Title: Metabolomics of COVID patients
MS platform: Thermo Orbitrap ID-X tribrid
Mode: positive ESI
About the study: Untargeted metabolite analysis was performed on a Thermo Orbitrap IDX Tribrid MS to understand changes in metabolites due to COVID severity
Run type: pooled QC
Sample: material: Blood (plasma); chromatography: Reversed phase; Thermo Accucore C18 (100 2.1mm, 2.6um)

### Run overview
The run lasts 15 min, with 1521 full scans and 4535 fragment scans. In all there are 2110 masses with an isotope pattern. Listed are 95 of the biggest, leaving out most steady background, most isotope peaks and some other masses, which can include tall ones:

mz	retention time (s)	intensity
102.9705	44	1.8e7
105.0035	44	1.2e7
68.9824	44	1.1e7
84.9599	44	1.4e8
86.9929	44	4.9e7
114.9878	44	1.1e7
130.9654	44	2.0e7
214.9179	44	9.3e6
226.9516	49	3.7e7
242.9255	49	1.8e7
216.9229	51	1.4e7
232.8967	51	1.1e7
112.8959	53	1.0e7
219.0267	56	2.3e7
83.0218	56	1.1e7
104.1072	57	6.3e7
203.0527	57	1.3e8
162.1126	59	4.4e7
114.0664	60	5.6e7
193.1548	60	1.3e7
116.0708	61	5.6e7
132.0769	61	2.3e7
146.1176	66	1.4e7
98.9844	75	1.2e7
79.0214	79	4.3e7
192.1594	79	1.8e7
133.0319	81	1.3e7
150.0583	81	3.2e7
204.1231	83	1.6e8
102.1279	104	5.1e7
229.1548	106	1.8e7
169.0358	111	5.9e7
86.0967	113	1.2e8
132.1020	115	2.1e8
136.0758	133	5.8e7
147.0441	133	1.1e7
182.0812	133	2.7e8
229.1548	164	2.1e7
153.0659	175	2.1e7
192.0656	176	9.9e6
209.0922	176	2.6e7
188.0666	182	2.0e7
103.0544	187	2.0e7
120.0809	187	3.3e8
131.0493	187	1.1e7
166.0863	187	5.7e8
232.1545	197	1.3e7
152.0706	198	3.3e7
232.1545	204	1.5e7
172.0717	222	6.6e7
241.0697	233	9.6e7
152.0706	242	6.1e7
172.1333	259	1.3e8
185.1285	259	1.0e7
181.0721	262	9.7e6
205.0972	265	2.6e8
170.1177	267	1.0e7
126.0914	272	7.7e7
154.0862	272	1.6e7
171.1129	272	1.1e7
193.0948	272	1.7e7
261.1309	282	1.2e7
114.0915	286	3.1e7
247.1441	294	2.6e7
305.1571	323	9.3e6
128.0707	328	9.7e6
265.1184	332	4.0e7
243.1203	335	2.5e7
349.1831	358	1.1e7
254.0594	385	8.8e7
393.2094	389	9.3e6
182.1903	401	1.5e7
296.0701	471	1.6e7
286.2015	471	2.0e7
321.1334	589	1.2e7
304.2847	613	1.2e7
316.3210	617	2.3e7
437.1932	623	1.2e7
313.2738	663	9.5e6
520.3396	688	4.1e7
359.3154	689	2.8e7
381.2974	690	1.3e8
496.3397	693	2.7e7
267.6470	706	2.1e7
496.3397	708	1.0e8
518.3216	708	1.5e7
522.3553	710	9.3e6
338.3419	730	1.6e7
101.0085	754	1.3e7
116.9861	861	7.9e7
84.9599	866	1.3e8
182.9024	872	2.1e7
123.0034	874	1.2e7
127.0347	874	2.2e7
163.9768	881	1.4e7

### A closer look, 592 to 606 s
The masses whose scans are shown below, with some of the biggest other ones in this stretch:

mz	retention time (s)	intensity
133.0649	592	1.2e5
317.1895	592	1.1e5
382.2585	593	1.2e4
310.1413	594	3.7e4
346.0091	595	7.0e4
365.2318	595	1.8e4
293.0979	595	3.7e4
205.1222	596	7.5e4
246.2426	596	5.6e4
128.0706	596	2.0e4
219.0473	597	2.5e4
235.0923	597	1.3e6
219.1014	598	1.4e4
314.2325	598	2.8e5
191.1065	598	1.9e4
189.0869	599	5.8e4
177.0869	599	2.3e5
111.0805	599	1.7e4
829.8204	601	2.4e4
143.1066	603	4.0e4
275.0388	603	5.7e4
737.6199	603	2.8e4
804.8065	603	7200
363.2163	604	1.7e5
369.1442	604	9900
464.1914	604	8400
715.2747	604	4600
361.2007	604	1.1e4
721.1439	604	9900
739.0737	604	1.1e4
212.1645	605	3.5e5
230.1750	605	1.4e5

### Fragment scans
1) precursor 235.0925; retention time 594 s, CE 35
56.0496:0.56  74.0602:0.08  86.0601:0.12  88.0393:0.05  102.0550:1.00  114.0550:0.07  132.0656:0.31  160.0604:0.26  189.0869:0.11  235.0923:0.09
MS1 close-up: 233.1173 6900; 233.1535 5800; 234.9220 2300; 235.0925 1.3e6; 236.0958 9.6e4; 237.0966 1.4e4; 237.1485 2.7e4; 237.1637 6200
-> [M+H]+ of C8H14N2O6, probably Ethylenediaminetriacetic acid, O=C(O)CNCCN(CC(=O)O)CC(=O)O. Class: Carboxylic acids and derivatives.
Assigned peaks:
  56.0496 C3H6N+
  74.0602 C3H8NO+
  86.0601 C4H8NO+
  88.0393 C3H6NO2+
  102.0550 C4H8NO2+
  114.0550 C5H8NO2+
  132.0656 C5H10NO3+
  160.0604 C6H10NO4+ (C2H5NO2 lost)
  189.0869 C7H13N2O4+ (CH2O2 lost)
  235.0923 C8H15N2O6+ (precursor)
Ranked candidates for C8H14N2O6 [M+H]+:
  Ethylenediaminetriacetic acid, O=C(O)CNCCN(CC(=O)O)CC(=O)O 0.71
  none of these 0.29

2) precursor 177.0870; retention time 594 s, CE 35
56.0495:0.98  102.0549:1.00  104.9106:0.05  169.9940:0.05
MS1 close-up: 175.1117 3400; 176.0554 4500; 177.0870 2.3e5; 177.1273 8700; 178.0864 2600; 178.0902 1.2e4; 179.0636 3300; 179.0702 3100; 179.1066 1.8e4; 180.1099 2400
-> [M+H]+ of C6H12N2O4, probably Ethylenediaminediacetic acid, O=C(O)CNCCNCC(=O)O. Class: Carboxylic acids and derivatives.
Assigned peaks:
  56.0495 C3H6N+
  102.0549 C4H8NO2+ (C2H5NO2 lost)
Ranked candidates for C6H12N2O4 [M+H]+:
  Ethylenediaminediacetic acid, O=C(O)CNCCNCC(=O)O 0.80
  none of these 0.20

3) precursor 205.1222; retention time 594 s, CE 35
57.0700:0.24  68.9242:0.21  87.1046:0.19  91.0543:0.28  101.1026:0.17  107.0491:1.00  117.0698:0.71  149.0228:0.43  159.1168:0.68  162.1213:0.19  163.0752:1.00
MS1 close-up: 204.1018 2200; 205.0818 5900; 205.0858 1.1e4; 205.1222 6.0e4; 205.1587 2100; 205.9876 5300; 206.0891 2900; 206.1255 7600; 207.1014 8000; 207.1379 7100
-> The ion is C13H17O2+. Class: Phenylpropanoic acids.
Assigned peaks:
  57.0700 C4H9+
  91.0543 C7H7+
  107.0491 C7H7O+ (C6H10O lost)
  117.0698 C9H9+ (C4H8O2 lost)
  159.1168 C12H15+ (CH2O2 lost)
  163.0752 C10H11O2+ (C3H6 lost)

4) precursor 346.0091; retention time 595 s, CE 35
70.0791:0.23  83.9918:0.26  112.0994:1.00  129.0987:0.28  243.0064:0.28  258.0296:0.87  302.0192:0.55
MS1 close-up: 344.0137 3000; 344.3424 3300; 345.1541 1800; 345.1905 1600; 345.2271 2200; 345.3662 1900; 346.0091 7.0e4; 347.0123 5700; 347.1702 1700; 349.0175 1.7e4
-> Reads as iron adduct ion (FeC10H14N2O8+). A better scan would help confirm this.

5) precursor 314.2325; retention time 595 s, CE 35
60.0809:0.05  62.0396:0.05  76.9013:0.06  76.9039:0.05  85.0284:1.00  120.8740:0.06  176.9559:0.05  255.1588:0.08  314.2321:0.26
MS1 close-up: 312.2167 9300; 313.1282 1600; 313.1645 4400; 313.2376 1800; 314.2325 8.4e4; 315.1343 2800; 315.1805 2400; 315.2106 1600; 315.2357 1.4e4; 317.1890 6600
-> Fragments are those of a acylcarnitine. Mass fits CAR 10:1, C17H31NO4, as [M+H]+.
Assigned peaks:
  60.0809 C3H10N+
  85.0284 C4H5O2+
  255.1588 C14H23O4+ (C3H9N lost)
  314.2321 C17H32NO4+ (precursor)

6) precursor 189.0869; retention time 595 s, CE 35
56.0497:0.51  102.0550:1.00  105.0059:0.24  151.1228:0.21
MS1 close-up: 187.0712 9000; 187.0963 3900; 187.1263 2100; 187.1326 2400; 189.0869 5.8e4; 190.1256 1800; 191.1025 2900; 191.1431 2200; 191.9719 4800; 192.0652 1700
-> The ion is C7H13N2O4+. Class: Carboxylic acids and derivatives. May be an in-source fragment.
Assigned peaks:
  56.0497 C3H6N+
  102.0550 C4H8NO2+ (C3H5NO2 lost)

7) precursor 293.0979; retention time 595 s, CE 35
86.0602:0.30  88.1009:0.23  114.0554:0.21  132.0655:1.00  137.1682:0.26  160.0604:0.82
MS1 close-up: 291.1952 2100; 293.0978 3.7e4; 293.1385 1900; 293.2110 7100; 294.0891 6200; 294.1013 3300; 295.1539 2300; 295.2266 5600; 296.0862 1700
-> [M+H]+ of C10H16N2O8; best candidate, uncertain: EDTA, O=C(O)CN(CCN(CC(=O)O)CC(=O)O)CC(=O)O. Class: Carboxylic acids and derivatives.
Assigned peaks:
  86.0602 C4H8NO+
  114.0554 C5H8NO2+
  132.0655 C5H10NO3+
  160.0604 C6H10NO4+
Ranked candidates for C10H16N2O8 [M+H]+:
  EDTA, O=C(O)CN(CCN(CC(=O)O)CC(=O)O)CC(=O)O 0.70
  none of these 0.30

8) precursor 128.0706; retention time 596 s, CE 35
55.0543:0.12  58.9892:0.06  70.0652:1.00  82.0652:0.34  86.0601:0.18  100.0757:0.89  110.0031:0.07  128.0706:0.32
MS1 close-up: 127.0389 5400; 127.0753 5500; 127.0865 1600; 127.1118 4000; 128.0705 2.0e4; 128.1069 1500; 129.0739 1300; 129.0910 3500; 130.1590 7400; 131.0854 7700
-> The ion is C6H10NO2+.
Assigned peaks:
  55.0543 C4H7+ (C2H3NO2 lost)
  70.0652 C4H8N+ (C2H2O2 lost)
  82.0652 C5H8N+ (CH2O2 lost)
  86.0601 C4H8NO+ (C2H2O lost)
  100.0757 C5H10NO+ (CO lost)
  128.0706 C6H10NO2+ (precursor)
Ranked candidates for C6H9NO2 [M+H]+:
  5,6,7,7a-tetrahydro-3H-pyrrolo[1,2-c][1,3]oxazol-1-one, O=C1OCN2CCCC12 0.21
  none of these 0.79

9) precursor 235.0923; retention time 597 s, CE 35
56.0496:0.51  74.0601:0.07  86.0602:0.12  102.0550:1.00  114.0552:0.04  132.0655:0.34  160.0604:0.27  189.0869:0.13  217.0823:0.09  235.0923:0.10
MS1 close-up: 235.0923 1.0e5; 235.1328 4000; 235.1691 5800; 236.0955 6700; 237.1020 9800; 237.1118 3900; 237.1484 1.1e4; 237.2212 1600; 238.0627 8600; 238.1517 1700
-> [M+H]+ of C8H14N2O6, probably Ethylenediaminetriacetic acid, O=C(O)CNCCN(CC(=O)O)CC(=O)O. Class: Carboxylic acids and derivatives.
Assigned peaks:
  56.0496 C3H6N+
  74.0601 C3H8NO+
  86.0602 C4H8NO+
  102.0550 C4H8NO2+
  114.0552 C5H8NO2+
  132.0655 C5H10NO3+
  160.0604 C6H10NO4+ (C2H5NO2 lost)
  189.0869 C7H13N2O4+ (CH2O2 lost)
  217.0823 C8H13N2O5+ (H2O lost)
  235.0923 C8H15N2O6+ (precursor)
Ranked candidates for C8H14N2O6 [M+H]+:
  Ethylenediaminetriacetic acid, O=C(O)CNCCN(CC(=O)O)CC(=O)O 0.71
  none of these 0.29

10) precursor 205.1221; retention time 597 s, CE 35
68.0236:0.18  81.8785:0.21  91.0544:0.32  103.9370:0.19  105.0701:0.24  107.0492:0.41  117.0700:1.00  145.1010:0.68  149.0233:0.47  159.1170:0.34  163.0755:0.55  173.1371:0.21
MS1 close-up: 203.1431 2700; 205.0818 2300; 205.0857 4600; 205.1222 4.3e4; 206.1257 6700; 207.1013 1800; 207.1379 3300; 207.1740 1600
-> The ion is C13H17O2+.
Assigned peaks:
  91.0544 C7H7+
  105.0701 C8H9+
  107.0492 C7H7O+ (C6H10O lost)
  117.0700 C9H9+ (C4H8O2 lost)
  145.1010 C11H13+ (C2H4O2 lost)
  159.1170 C12H15+ (CH2O2 lost)
  163.0755 C10H11O2+ (C3H6 lost)

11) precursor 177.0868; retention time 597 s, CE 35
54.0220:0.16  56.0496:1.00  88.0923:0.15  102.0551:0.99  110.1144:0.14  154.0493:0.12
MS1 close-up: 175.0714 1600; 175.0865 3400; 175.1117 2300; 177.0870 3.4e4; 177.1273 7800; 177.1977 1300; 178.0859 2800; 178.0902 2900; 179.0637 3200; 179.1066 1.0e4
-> Ion C6H13N2O4+, likely [M+H]+ of C6H12N2O4; structure open. Class: Carboxylic acids and derivatives.
Assigned peaks:
  56.0496 C3H6N+
  102.0551 C4H8NO2+ (C2H5NO2 lost)
Ranked candidates for C6H12N2O4 [M+H]+:
  Ethylenediaminediacetic acid, O=C(O)CNCCNCC(=O)O 0.46
  Glycyl-dl-threonine, CC(O)C(NC(=O)CN)C(=O)O 0.04
  none of these 0.50

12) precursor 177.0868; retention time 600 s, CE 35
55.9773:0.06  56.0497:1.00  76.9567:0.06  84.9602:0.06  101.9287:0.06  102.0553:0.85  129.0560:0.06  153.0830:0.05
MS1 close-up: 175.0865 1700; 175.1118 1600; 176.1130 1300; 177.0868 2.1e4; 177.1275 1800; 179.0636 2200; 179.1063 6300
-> Ion C6H13N2O4+, likely [M+H]+ of C6H12N2O4; structure open. Class: Carboxylic acids and derivatives.
Assigned peaks:
  56.0497 C3H6N+
  102.0553 C4H8NO2+ (C2H5NO2 lost)
Ranked candidates for C6H12N2O4 [M+H]+:
  Ethylenediaminediacetic acid, O=C(O)CNCCNCC(=O)O 0.40
  2-amino-3-(carboxymethylamino)butanoic acid, CC(NCC(=O)O)C(N)C(=O)O 0.05
  2-amino-4-(carboxymethylamino)butanoic acid, NC(CCNCC(=O)O)C(=O)O (in silico) 0.03
  none of these 0.52

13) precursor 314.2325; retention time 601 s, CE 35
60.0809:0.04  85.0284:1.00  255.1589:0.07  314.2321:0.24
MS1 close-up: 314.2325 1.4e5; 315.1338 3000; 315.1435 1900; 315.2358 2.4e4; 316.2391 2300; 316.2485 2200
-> [M+H]+ of CAR 10:1, C17H31NO4 (rule-based lipid annotation).
Assigned peaks:
  60.0809 C3H10N+
  85.0284 C4H5O2+
  255.1589 C14H23O4+ (C3H9N lost)
  314.2321 C17H32NO4+ (precursor)

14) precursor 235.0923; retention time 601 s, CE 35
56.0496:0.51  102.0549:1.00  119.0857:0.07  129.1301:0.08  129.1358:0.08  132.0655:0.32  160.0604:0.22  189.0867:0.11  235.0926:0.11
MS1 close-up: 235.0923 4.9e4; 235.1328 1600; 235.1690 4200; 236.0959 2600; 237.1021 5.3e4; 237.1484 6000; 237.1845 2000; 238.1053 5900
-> [M+H]+ of C8H14N2O6; best candidate, uncertain: Ethylenediaminetriacetic acid, O=C(O)CNCCN(CC(=O)O)CC(=O)O. Class: Carboxylic acids and derivatives.
Assigned peaks:
  56.0496 C3H6N+
  102.0549 C4H8NO2+
  132.0655 C5H10NO3+
  160.0604 C6H10NO4+ (C2H5NO2 lost)
  189.0867 C7H13N2O4+ (CH2O2 lost)
  235.0926 C8H15N2O6+ (precursor)
Ranked candidates for C8H14N2O6 [M+H]+:
  Ethylenediaminetriacetic acid, O=C(O)CNCCN(CC(=O)O)CC(=O)O 0.69
  none of these 0.31

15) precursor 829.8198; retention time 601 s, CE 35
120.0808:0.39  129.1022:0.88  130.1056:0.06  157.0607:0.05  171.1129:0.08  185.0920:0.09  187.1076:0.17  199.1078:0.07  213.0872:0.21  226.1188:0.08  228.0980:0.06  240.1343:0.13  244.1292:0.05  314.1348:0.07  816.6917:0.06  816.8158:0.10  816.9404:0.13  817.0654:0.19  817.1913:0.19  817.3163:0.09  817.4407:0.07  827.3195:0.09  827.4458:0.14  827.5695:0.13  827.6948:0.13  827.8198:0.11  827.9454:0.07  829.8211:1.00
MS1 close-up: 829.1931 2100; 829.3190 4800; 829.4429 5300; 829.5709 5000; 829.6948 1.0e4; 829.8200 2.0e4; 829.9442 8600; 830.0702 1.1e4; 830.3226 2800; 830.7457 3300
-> Low-mass fragments fit 171.1129 C8H15N2O2+, 157.0607 C6H9N2O3+, 129.1022 C6H13N2O+, 120.0808 C8H10N+. Possible markers: 120.0808 (phenylalanine immonium). No formula scored well. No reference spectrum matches. The spectrum may be mixed.

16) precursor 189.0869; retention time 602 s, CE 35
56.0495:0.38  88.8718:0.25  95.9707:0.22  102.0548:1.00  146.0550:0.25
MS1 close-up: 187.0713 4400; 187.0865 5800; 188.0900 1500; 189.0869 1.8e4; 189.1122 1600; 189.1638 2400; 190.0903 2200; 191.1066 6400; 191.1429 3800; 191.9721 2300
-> The ion is C7H13N2O4+. Class: Carboxylic acids and derivatives. May be an in-source fragment.
Assigned peaks:
  56.0495 C3H6N+
  102.0548 C4H8NO2+ (C3H5NO2 lost)

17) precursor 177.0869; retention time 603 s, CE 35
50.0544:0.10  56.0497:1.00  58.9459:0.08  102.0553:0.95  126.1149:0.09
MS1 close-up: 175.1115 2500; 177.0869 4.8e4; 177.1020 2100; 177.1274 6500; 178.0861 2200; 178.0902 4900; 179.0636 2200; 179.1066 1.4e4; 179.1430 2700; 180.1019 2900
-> Ion C6H13N2O4+, likely [M+H]+ of C6H12N2O4; structure open. Class: Carboxylic acids and derivatives.
Assigned peaks:
  56.0497 C3H6N+
  102.0553 C4H8NO2+ (C2H5NO2 lost)
Ranked candidates for C6H12N2O4 [M+H]+:
  Ethylenediaminediacetic acid, O=C(O)CNCCNCC(=O)O 0.46
  Glycyl-dl-threonine, CC(O)C(NC(=O)CN)C(=O)O 0.04
  none of these 0.50

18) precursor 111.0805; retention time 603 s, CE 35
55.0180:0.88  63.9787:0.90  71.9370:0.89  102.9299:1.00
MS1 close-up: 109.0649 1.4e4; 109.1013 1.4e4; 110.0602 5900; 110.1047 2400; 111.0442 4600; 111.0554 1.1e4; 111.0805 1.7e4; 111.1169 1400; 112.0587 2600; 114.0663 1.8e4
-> Ion formula probably C7H11O+. Some main peaks are unassigned, so the spectrum may be mixed. The spectrum may be mixed.

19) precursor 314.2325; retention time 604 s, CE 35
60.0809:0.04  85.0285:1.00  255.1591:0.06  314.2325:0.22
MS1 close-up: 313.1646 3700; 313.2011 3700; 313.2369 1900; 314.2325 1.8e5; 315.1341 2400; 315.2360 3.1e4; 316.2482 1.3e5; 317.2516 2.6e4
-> Lipid: CAR 10:1 (C17H31NO4, [M+H]+).
Assigned peaks:
  60.0809 C3H10N+
  85.0285 C4H5O2+
  255.1591 C14H23O4+ (C3H9N lost)
  314.2325 C17H32NO4+ (precursor)

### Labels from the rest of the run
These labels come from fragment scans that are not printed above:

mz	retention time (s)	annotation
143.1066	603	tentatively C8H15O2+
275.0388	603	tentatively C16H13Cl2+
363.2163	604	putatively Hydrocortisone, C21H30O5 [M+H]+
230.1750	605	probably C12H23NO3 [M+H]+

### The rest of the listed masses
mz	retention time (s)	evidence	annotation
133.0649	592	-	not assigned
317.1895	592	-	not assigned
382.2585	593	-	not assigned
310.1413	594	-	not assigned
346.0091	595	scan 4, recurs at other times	probably an iron adduct ion (perhaps background, or a peak's tail)
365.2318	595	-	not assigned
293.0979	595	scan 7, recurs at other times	tentatively EDTA, C10H16N2O8 [M+H]+, usually a lab contaminant (perhaps background, or a peak's tail)
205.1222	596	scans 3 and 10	C13H17O2+
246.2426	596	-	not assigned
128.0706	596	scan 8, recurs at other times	C6H10NO2+ (perhaps background, or a peak's tail)
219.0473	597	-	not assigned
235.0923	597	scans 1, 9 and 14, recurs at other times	likely Ethylenediaminetriacetic acid, C8H14N2O6 [M+H]+ (perhaps background, or a peak's tail)
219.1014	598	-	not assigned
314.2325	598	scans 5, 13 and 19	CAR 10:1, C17H31NO4 [M+H]+
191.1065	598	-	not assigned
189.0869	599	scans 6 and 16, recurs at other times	C7H13N2O4+ (perhaps background, or a peak's tail)
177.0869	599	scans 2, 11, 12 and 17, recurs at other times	likely Ethylenediaminediacetic acid, C6H12N2O4 [M+H]+ (perhaps background, or a peak's tail)
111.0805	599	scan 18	tentatively C7H11O+ (the spectrum may be mixed)
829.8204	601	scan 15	not assigned
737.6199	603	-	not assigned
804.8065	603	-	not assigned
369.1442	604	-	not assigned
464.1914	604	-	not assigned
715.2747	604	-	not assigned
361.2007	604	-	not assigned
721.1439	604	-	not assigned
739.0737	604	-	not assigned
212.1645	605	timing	probably [M+H-H2O]+ of the molecule that gives 230.1750 (C12H23NO3)

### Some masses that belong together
- At 605 s, 2 masses probably come from one molecule, C12H23NO3: 230.1750 [M+H]+ and 212.1645 [M+H-H2O]+.